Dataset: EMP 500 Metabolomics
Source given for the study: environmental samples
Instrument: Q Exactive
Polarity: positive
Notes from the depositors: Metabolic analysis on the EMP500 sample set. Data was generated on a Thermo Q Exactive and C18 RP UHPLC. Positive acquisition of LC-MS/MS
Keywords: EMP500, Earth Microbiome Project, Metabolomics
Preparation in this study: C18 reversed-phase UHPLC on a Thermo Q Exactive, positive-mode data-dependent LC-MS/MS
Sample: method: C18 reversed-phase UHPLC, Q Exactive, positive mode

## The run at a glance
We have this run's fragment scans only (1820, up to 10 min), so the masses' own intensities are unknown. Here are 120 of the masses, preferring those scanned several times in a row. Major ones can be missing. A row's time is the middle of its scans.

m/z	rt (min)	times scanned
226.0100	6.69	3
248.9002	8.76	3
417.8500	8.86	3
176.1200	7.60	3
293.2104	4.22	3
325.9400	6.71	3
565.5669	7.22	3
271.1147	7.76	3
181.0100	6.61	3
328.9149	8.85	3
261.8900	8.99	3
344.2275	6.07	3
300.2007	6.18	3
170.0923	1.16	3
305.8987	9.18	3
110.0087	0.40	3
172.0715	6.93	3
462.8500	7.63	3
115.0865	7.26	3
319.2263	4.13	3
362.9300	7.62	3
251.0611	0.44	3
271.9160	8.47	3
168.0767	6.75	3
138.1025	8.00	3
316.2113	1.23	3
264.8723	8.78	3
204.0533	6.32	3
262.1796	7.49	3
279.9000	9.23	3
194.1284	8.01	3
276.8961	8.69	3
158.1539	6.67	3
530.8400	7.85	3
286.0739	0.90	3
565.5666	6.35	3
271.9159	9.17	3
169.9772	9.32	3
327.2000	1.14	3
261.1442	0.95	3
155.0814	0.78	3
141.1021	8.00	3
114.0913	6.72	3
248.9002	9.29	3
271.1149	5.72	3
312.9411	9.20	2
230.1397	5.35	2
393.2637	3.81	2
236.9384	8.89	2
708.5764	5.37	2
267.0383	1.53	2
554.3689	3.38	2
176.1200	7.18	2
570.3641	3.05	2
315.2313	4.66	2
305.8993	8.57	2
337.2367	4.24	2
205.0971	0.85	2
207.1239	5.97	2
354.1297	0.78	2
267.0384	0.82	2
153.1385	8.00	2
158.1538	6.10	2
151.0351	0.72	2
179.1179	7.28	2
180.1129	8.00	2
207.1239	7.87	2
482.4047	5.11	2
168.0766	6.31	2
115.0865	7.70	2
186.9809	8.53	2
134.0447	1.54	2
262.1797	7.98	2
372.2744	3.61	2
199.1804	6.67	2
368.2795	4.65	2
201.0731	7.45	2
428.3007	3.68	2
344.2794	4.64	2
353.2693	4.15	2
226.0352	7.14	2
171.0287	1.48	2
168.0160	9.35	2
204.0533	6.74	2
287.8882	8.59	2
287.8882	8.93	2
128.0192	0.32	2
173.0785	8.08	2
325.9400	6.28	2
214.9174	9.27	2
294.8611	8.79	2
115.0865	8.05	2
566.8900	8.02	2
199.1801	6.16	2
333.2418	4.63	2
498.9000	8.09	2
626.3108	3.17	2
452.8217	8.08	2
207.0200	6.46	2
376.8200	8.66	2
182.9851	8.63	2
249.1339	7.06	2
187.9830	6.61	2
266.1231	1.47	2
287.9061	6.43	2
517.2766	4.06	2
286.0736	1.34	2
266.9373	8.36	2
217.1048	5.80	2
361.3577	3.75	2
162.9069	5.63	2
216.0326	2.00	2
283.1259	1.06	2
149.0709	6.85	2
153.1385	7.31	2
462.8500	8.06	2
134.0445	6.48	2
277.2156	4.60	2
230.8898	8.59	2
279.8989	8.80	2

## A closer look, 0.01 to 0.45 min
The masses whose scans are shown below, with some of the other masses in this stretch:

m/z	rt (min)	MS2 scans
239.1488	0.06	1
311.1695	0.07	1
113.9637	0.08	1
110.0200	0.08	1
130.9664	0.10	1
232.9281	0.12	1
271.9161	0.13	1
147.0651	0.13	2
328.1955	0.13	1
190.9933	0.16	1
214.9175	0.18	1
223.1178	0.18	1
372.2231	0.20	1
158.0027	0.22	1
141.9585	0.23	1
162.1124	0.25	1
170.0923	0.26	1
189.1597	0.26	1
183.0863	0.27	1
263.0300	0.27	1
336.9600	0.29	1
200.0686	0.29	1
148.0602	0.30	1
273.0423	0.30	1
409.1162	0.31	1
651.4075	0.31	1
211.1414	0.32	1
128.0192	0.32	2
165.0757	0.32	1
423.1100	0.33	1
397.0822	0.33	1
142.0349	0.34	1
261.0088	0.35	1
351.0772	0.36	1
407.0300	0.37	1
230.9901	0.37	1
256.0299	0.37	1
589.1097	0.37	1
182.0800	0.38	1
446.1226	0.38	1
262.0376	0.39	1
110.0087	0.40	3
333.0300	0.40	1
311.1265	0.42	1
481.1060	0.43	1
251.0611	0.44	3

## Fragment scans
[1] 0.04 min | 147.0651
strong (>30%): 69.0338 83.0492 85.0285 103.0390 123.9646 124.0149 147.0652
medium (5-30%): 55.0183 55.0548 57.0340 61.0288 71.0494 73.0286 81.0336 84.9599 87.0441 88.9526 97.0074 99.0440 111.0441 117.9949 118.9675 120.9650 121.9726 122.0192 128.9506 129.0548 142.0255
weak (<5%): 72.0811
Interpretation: The ion is C6H11O4+.
Peak assignments:
55.0183: C3H3O+ (loss of C3H8O3)
55.0548: C4H7+ (loss of C2H4O4)
57.0340: C3H5O+ (loss of C3H6O3)
61.0288: C2H5O2+ (loss of C4H6O2)
69.0338: C4H5O+ (loss of C2H6O3)
71.0494: C4H7O+ (loss of C2H4O3)
73.0286: C3H5O2+ (loss of C3H6O2)
81.0336: C5H5O+
83.0492: C5H7O+ (loss of CH2O2 + H2O)
85.0285: C4H5O2+ (loss of C2H6O2)
87.0441: C4H7O2+ (loss of C2H4O2)
99.0440: C5H7O2+ (loss of CH4O2)
103.0390: C4H7O3+ (loss of C2H4O)
111.0441: C6H7O2+ (loss of 2 H2O)
129.0548: C6H9O3+ (loss of H2O)
147.0652: C6H11O4+ (precursor)
Possible structures (probability):
Isosorbide, OC1COC2C(O)COC12 as [M+H]+, p=0.21
1,5-anhydro-glucitol, OCC1OCC(O)C(O)C1O as [M+H-H2O]+, p=0.08
Arabino-2-deoxyhexose, OCC1OC(O)CC(O)C1O as [M+H-H2O]+, p=0.07
2-[(1R)-1,2-dihydroxyethyl]oxolane-3,4-diol, OCC(O)C1OCC(O)C1O as [M+H-H2O]+, p=0.05
5-[(1R)-1,2-dihydroxyethyl]oxolane-2,4-diol, OCC(O)C1OC(O)CC1O as [M+H-H2O]+, p=0.03
not listed, p=0.56

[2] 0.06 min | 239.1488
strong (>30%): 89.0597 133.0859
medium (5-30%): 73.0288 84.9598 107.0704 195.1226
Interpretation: The ion is C10H23O6+. Class: Organooxygen compounds.
Peak assignments:
73.0288: C3H5O2+
89.0597: C4H9O2+
107.0704: C4H11O3+
133.0859: C6H13O3+
195.1226: C8H19O5+ (loss of C2H4O)

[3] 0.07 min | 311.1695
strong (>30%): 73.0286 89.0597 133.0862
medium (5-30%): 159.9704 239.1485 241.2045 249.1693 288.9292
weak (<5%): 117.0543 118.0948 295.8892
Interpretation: Likely formula C13H26O8 ([M+H]+, ion C13H27O8+). Class: Carboxylic acids and derivatives.
Peak assignments:
73.0286: C3H5O2+
89.0597: C4H9O2+
117.0543: C5H9O3+
133.0862: C6H13O3+
239.1485: C10H23O6+ (loss of C3H4O2)
249.1693: C12H25O5+ (loss of CH2O3)
Possible structures for C13H26O8 [M+H]+ (probability):
O=COCCOCCOCCOCCOCCOCCO, p=0.58
O=C(O)CCOCCOCCOCCOCCOCCO, p=0.03
not listed, p=0.39

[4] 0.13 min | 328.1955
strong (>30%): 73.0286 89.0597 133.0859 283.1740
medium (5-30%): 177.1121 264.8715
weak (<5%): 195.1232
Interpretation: Appears at about the same time as scan 3, and together they fit one molecule, C13H26O8, as [M+H]+ there and [M+NH4]+ here. [M+NH4]+ of C13H26O8, probably O=COCCOCCOCCOCCOCCOCCO. Class: Carboxylic acids and derivatives.
Peak assignments:
73.0286: C3H5O2+
89.0597: C4H9O2+
133.0859: C6H13O3+
177.1121: C8H17O4+
195.1232: C8H19O5+
283.1740: C12H27O7+ (loss of CH3NO)
Possible structures for C13H26O8 [M+NH4]+ (probability):
O=COCCOCCOCCOCCOCCOCCO, p=0.75
not listed, p=0.25

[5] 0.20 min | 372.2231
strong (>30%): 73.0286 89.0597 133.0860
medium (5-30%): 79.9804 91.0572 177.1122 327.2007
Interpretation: Likely formula C15H30O9 ([M+NH4]+, ion C15H34NO9+). Class: Carboxylic acids and derivatives.
Peak assignments:
73.0286: C3H5O2+
89.0597: C4H9O2+
133.0860: C6H13O3+
177.1122: C8H17O4+
327.2007: C14H31O8+ (loss of CH3NO)
Possible structures for C15H30O9 [M+NH4]+ (probability):
O=COCCOCCOCCOCCOCCOCCOCCO (in silico), p=0.22
O=C(O)CCOCCOCCOCCOCCOCCOCCO, p=0.05
not listed, p=0.73

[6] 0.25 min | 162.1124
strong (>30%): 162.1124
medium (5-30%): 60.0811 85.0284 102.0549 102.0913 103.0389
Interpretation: The ion is C7H16NO3+.
Peak assignments:
60.0811: C3H10N+
85.0284: C4H5O2+
102.0549: C4H8NO2+ (loss of C3H8O)
102.0913: C5H12NO+ (loss of C2H4O2)
103.0389: C4H7O3+ (loss of C3H9N)
162.1124: C7H16NO3+ (precursor)

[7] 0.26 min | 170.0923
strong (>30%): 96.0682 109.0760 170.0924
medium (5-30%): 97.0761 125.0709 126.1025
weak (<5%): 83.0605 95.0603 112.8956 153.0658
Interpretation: 3-methylhistidine, C7H11N3O2, [M+H]+, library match (level 2). SMILES c1ncn(C)c1CC(N)C(=O)O Alternative with the same formula: 1-Methyl-L-histidine (Cn1cnc(CC(N)C(=O)O)c1). (Carboxylic acids and derivatives).
Peak assignments:
83.0605: C4H7N2+ (loss of C3H5NO2)
95.0603: C5H7N2+ (loss of C2H5NO2)
97.0761: C5H9N2+ (loss of C2H3NO2)
109.0760: C6H9N2+ (loss of CH3NO2)
125.0709: C6H9N2O+ (loss of CH3NO)
126.1025: C6H12N3+ (loss of CO2)
153.0658: C7H9N2O2+ (loss of NH3)
170.0924: C7H12N3O2+ (precursor)

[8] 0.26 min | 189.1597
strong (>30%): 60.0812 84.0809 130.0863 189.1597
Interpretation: Neutral formula C9H20N2O2 ([M+H]+); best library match Nepsilon,nepsilon,nepsilon-trimethyllysine, SMILES C[N+](C)(C)CCCCC(N)C(=O)[O-].
Peak assignments:
60.0812: C3H10N+ protonated trimethylamine
84.0809: C5H10N+
130.0863: C6H12NO2+ (loss of C3H9N)
189.1597: C9H21N2O2+ (precursor)

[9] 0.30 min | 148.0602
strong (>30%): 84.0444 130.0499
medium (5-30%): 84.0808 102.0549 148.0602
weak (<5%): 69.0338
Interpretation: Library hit: glutamic acid; C5H9NO4; [M+H]+; NC(CCC(=O)O)C(=O)O.
Peak assignments:
84.0444: C4H6NO+ (loss of CH2O2 + H2O)
102.0549: C4H8NO2+ (loss of CH2O2)
130.0499: C5H8NO3+ (loss of H2O)
148.0602: C5H10NO4+ (precursor)

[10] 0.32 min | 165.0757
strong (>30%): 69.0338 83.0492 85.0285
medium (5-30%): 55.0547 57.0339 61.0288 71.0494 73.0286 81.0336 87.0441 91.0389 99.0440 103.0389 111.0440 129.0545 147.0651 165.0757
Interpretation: The ion is C6H13O5+. Class: Organooxygen compounds.
Peak assignments:
55.0547: C4H7+
57.0339: C3H5O+
61.0288: C2H5O2+
69.0338: C4H5O+
71.0494: C4H7O+ (loss of C2H6O4)
73.0286: C3H5O2+ (loss of C3H8O3)
81.0336: C5H5O+
83.0492: C5H7O+
85.0285: C4H5O2+
87.0441: C4H7O2+ (loss of C2H6O3)
91.0389: C3H7O3+ (loss of C3H6O2)
99.0440: C5H7O2+
103.0389: C4H7O3+ (loss of C2H6O2)
111.0440: C6H7O2+ (loss of 3 H2O)
129.0545: C6H9O3+ (loss of 2 H2O)
147.0651: C6H11O4+ (loss of H2O)
165.0757: C6H13O5+ (precursor)

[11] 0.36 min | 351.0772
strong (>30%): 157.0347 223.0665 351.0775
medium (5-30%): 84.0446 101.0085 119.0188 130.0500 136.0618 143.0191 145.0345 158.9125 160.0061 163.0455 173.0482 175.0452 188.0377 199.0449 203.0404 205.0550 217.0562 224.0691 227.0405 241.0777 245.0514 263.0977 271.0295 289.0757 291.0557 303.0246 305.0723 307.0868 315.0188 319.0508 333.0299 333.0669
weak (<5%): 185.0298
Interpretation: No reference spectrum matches. No formula scored well. Mass differences fit H2O to 333.0669, CH2O2 to 305.0723, C6H8O6 to 175.0452. Fragments with one fitting formula: 136.0618 C5H6N5+, 130.0500 C5H8NO3+, 84.0446 C4H6NO+.

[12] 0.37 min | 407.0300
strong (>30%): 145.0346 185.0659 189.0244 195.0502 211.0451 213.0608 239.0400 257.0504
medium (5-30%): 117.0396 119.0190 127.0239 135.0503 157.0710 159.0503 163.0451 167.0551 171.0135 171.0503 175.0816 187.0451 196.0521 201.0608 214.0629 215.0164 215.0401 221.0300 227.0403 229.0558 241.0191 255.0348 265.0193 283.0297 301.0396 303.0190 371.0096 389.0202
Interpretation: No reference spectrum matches. No formula scored well. Mass differences fit H2O to 389.0202, 2 H2O to 371.0096.

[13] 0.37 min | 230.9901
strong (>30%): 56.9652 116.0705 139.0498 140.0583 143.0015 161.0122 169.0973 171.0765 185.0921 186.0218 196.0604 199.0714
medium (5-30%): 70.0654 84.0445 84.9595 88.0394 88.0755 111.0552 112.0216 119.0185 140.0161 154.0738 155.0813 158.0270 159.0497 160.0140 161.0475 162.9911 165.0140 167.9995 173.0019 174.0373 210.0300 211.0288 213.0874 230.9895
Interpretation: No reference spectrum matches. No formula scored well.

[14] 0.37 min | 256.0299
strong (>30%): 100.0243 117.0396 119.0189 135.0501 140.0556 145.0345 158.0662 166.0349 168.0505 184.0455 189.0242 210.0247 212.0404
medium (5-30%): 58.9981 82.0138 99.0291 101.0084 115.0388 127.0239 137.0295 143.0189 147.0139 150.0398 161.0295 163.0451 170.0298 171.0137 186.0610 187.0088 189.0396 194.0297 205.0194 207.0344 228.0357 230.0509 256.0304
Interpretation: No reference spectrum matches. No formula scored well. Mass differences fit CO2 to 212.0404, CH2O2 to 210.0247, C3H2O3 to 170.0298.

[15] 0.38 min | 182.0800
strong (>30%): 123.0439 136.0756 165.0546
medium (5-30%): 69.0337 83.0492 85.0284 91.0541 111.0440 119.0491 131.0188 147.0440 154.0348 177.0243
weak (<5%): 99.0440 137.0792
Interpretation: Level 3: C9H11NO3 | [M+H]+ | Tyrosine or isomer | OC(=O)C(N)Cc1ccc(O)cc1. Belongs to Organic acids and derivatives > Carboxylic acids and derivatives.
Peak assignments:
91.0541: C7H7+ (loss of C2H5NO3)
119.0491: C8H7O+ (loss of CH5NO2)
123.0439: C7H7O2+ (loss of C2H5NO)
136.0756: C8H10NO+ (loss of CH2O2)
147.0440: C9H7O2+ (loss of H2O + NH3)
165.0546: C9H9O3+ (loss of NH3)

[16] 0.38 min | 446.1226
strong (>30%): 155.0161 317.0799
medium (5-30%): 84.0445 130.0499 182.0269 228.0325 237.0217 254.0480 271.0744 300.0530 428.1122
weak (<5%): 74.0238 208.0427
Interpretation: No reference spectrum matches. Candidate ion formulas, none certain: C17H24N3O9S+ 0.61. If right, neutral C17H23N3O9S, [M+H]+. If C17H24N3O9S+: assigned product ions: 428.1122 C17H22N3O8S+, 317.0799 C12H17N2O6S+, 300.0530 C12H14NO6S+, 271.0744 C11H15N2O4S+, 254.0480 C11H12NO4S+, 237.0217 C11H9O4S+, 228.0325 C9H10NO4S+, 208.0427 C10H10NO2S+, 182.0269 C8H8NO2S+, 155.0161 C7H7O2S+, 130.0499 C5H8NO3+, 84.0445 C4H6NO+, 74.0238 C2H4NO2+. Mass differences fit C5H7NO3 to 317.0799.

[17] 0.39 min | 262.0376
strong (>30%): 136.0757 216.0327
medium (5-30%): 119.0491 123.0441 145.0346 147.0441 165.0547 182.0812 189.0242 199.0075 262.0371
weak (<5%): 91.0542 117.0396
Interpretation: [M+H]+ of C9H11NO6S, probably tyrosine O-sulfate, NC(Cc1ccc(OS(=O)(=O)O)cc1)C(=O)O. Class: Carboxylic acids and derivatives.
Peak assignments:
91.0542: C7H7+ benzyl/tropylium
119.0491: C8H7O+
123.0441: C7H7O2+
136.0757: C8H10NO+ tyrosine immonium
165.0547: C9H9O3+ (loss of H3NO3S)
182.0812: C9H12NO3+ (loss of SO3)
216.0327: C8H10NO4S+ (loss of CH2O2)
262.0371: C9H12NO6S+ (precursor)
Possible structures for C9H11NO6S [M+H]+ (probability):
tyrosine O-sulfate, NC(Cc1ccc(OS(=O)(=O)O)cc1)C(=O)O, p=0.75
not listed, p=0.25

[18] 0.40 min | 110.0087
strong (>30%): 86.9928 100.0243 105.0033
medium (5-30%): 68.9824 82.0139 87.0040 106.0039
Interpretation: Probably not a sample metabolite as such: magnesium adduct ion, MgC3H4NO2+.

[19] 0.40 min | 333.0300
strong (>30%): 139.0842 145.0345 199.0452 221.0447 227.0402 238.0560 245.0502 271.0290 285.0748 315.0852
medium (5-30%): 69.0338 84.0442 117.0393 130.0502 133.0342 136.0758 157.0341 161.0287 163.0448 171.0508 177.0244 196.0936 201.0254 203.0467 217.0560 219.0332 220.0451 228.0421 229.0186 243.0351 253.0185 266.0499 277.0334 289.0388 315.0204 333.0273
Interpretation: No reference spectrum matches. No formula scored well. Mass differences fit H2O to 315.0204. Fragments with one fitting formula: 130.0502 C5H8NO3+, 84.0442 C4H6NO+, 69.0338 C4H5O+.

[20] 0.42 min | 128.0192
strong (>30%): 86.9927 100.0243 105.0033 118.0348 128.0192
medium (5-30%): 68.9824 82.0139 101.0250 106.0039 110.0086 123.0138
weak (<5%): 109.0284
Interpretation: Probably not a sample metabolite as such: magnesium adduct ion, MgC3H6NO3+.

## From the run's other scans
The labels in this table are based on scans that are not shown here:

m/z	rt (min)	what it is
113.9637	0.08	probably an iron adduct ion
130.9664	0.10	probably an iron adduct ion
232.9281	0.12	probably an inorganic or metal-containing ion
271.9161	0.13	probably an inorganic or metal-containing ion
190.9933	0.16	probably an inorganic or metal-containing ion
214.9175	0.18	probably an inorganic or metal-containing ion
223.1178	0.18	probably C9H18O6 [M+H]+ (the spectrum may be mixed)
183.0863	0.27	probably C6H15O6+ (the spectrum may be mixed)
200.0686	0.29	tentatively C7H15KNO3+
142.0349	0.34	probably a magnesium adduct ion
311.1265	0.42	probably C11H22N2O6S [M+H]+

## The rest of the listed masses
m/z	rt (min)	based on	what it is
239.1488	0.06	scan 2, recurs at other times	C10H23O6+ (perhaps background, or a peak's tail)
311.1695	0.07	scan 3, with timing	probably [M+H]+ of the molecule that gives 328.1955 (likely O=COCCOCCOCCOCCOCCOCCO), usually a lab contaminant
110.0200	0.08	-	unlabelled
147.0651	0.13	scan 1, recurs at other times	C6H11O4+ (perhaps background, or a peak's tail)
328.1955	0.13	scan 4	likely O=COCCOCCOCCOCCOCCOCCO, C13H26O8 [M+NH4]+, usually a lab contaminant
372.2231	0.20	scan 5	probably C15H30O9 [M+NH4]+
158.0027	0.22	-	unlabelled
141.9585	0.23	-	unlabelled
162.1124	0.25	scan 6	C7H16NO3+
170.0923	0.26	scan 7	putatively 3-methylhistidine or an isomer, C7H11N3O2 [M+H]+
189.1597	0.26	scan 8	putatively Nepsilon,nepsilon,nepsilon-trimethyllysine, C9H20N2O2 [M+H]+
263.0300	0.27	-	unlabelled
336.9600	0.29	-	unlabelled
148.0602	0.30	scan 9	putatively glutamic acid, C5H9NO4 [M+H]+
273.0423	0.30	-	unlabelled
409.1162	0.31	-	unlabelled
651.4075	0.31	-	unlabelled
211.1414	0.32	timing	probably [M+Na]+ of the molecule that gives 189.1597 (putatively Nepsilon,nepsilon,nepsilon-trimethyllysine)
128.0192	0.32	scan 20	probably a magnesium adduct ion
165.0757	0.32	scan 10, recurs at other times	C6H13O5+ (perhaps background, or a peak's tail)
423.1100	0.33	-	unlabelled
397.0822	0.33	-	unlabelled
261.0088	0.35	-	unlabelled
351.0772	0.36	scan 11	unlabelled
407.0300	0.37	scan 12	unlabelled
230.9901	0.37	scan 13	unlabelled
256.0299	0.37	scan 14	unlabelled
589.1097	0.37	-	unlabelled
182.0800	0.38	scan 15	tentatively Tyrosine or an isomer, C9H11NO3 [M+H]+
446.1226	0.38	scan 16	unlabelled
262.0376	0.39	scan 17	likely tyrosine O-sulfate, C9H11NO6S [M+H]+
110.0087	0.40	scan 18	probably a magnesium adduct ion
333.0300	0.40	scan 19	unlabelled
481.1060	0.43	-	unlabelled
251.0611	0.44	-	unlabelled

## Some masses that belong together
- At 0.13 min, 2 masses probably come from one molecule, likely O=COCCOCCOCCOCCOCCOCCO (C13H26O8), usually a lab contaminant: 328.1955 [M+NH4]+ and 311.1695 [M+H]+.
- At 0.26 min, 2 masses probably come from one molecule, putatively Nepsilon,nepsilon,nepsilon-trimethyllysine (C9H20N2O2): 189.1597 [M+H]+ and 211.1414 [M+Na]+.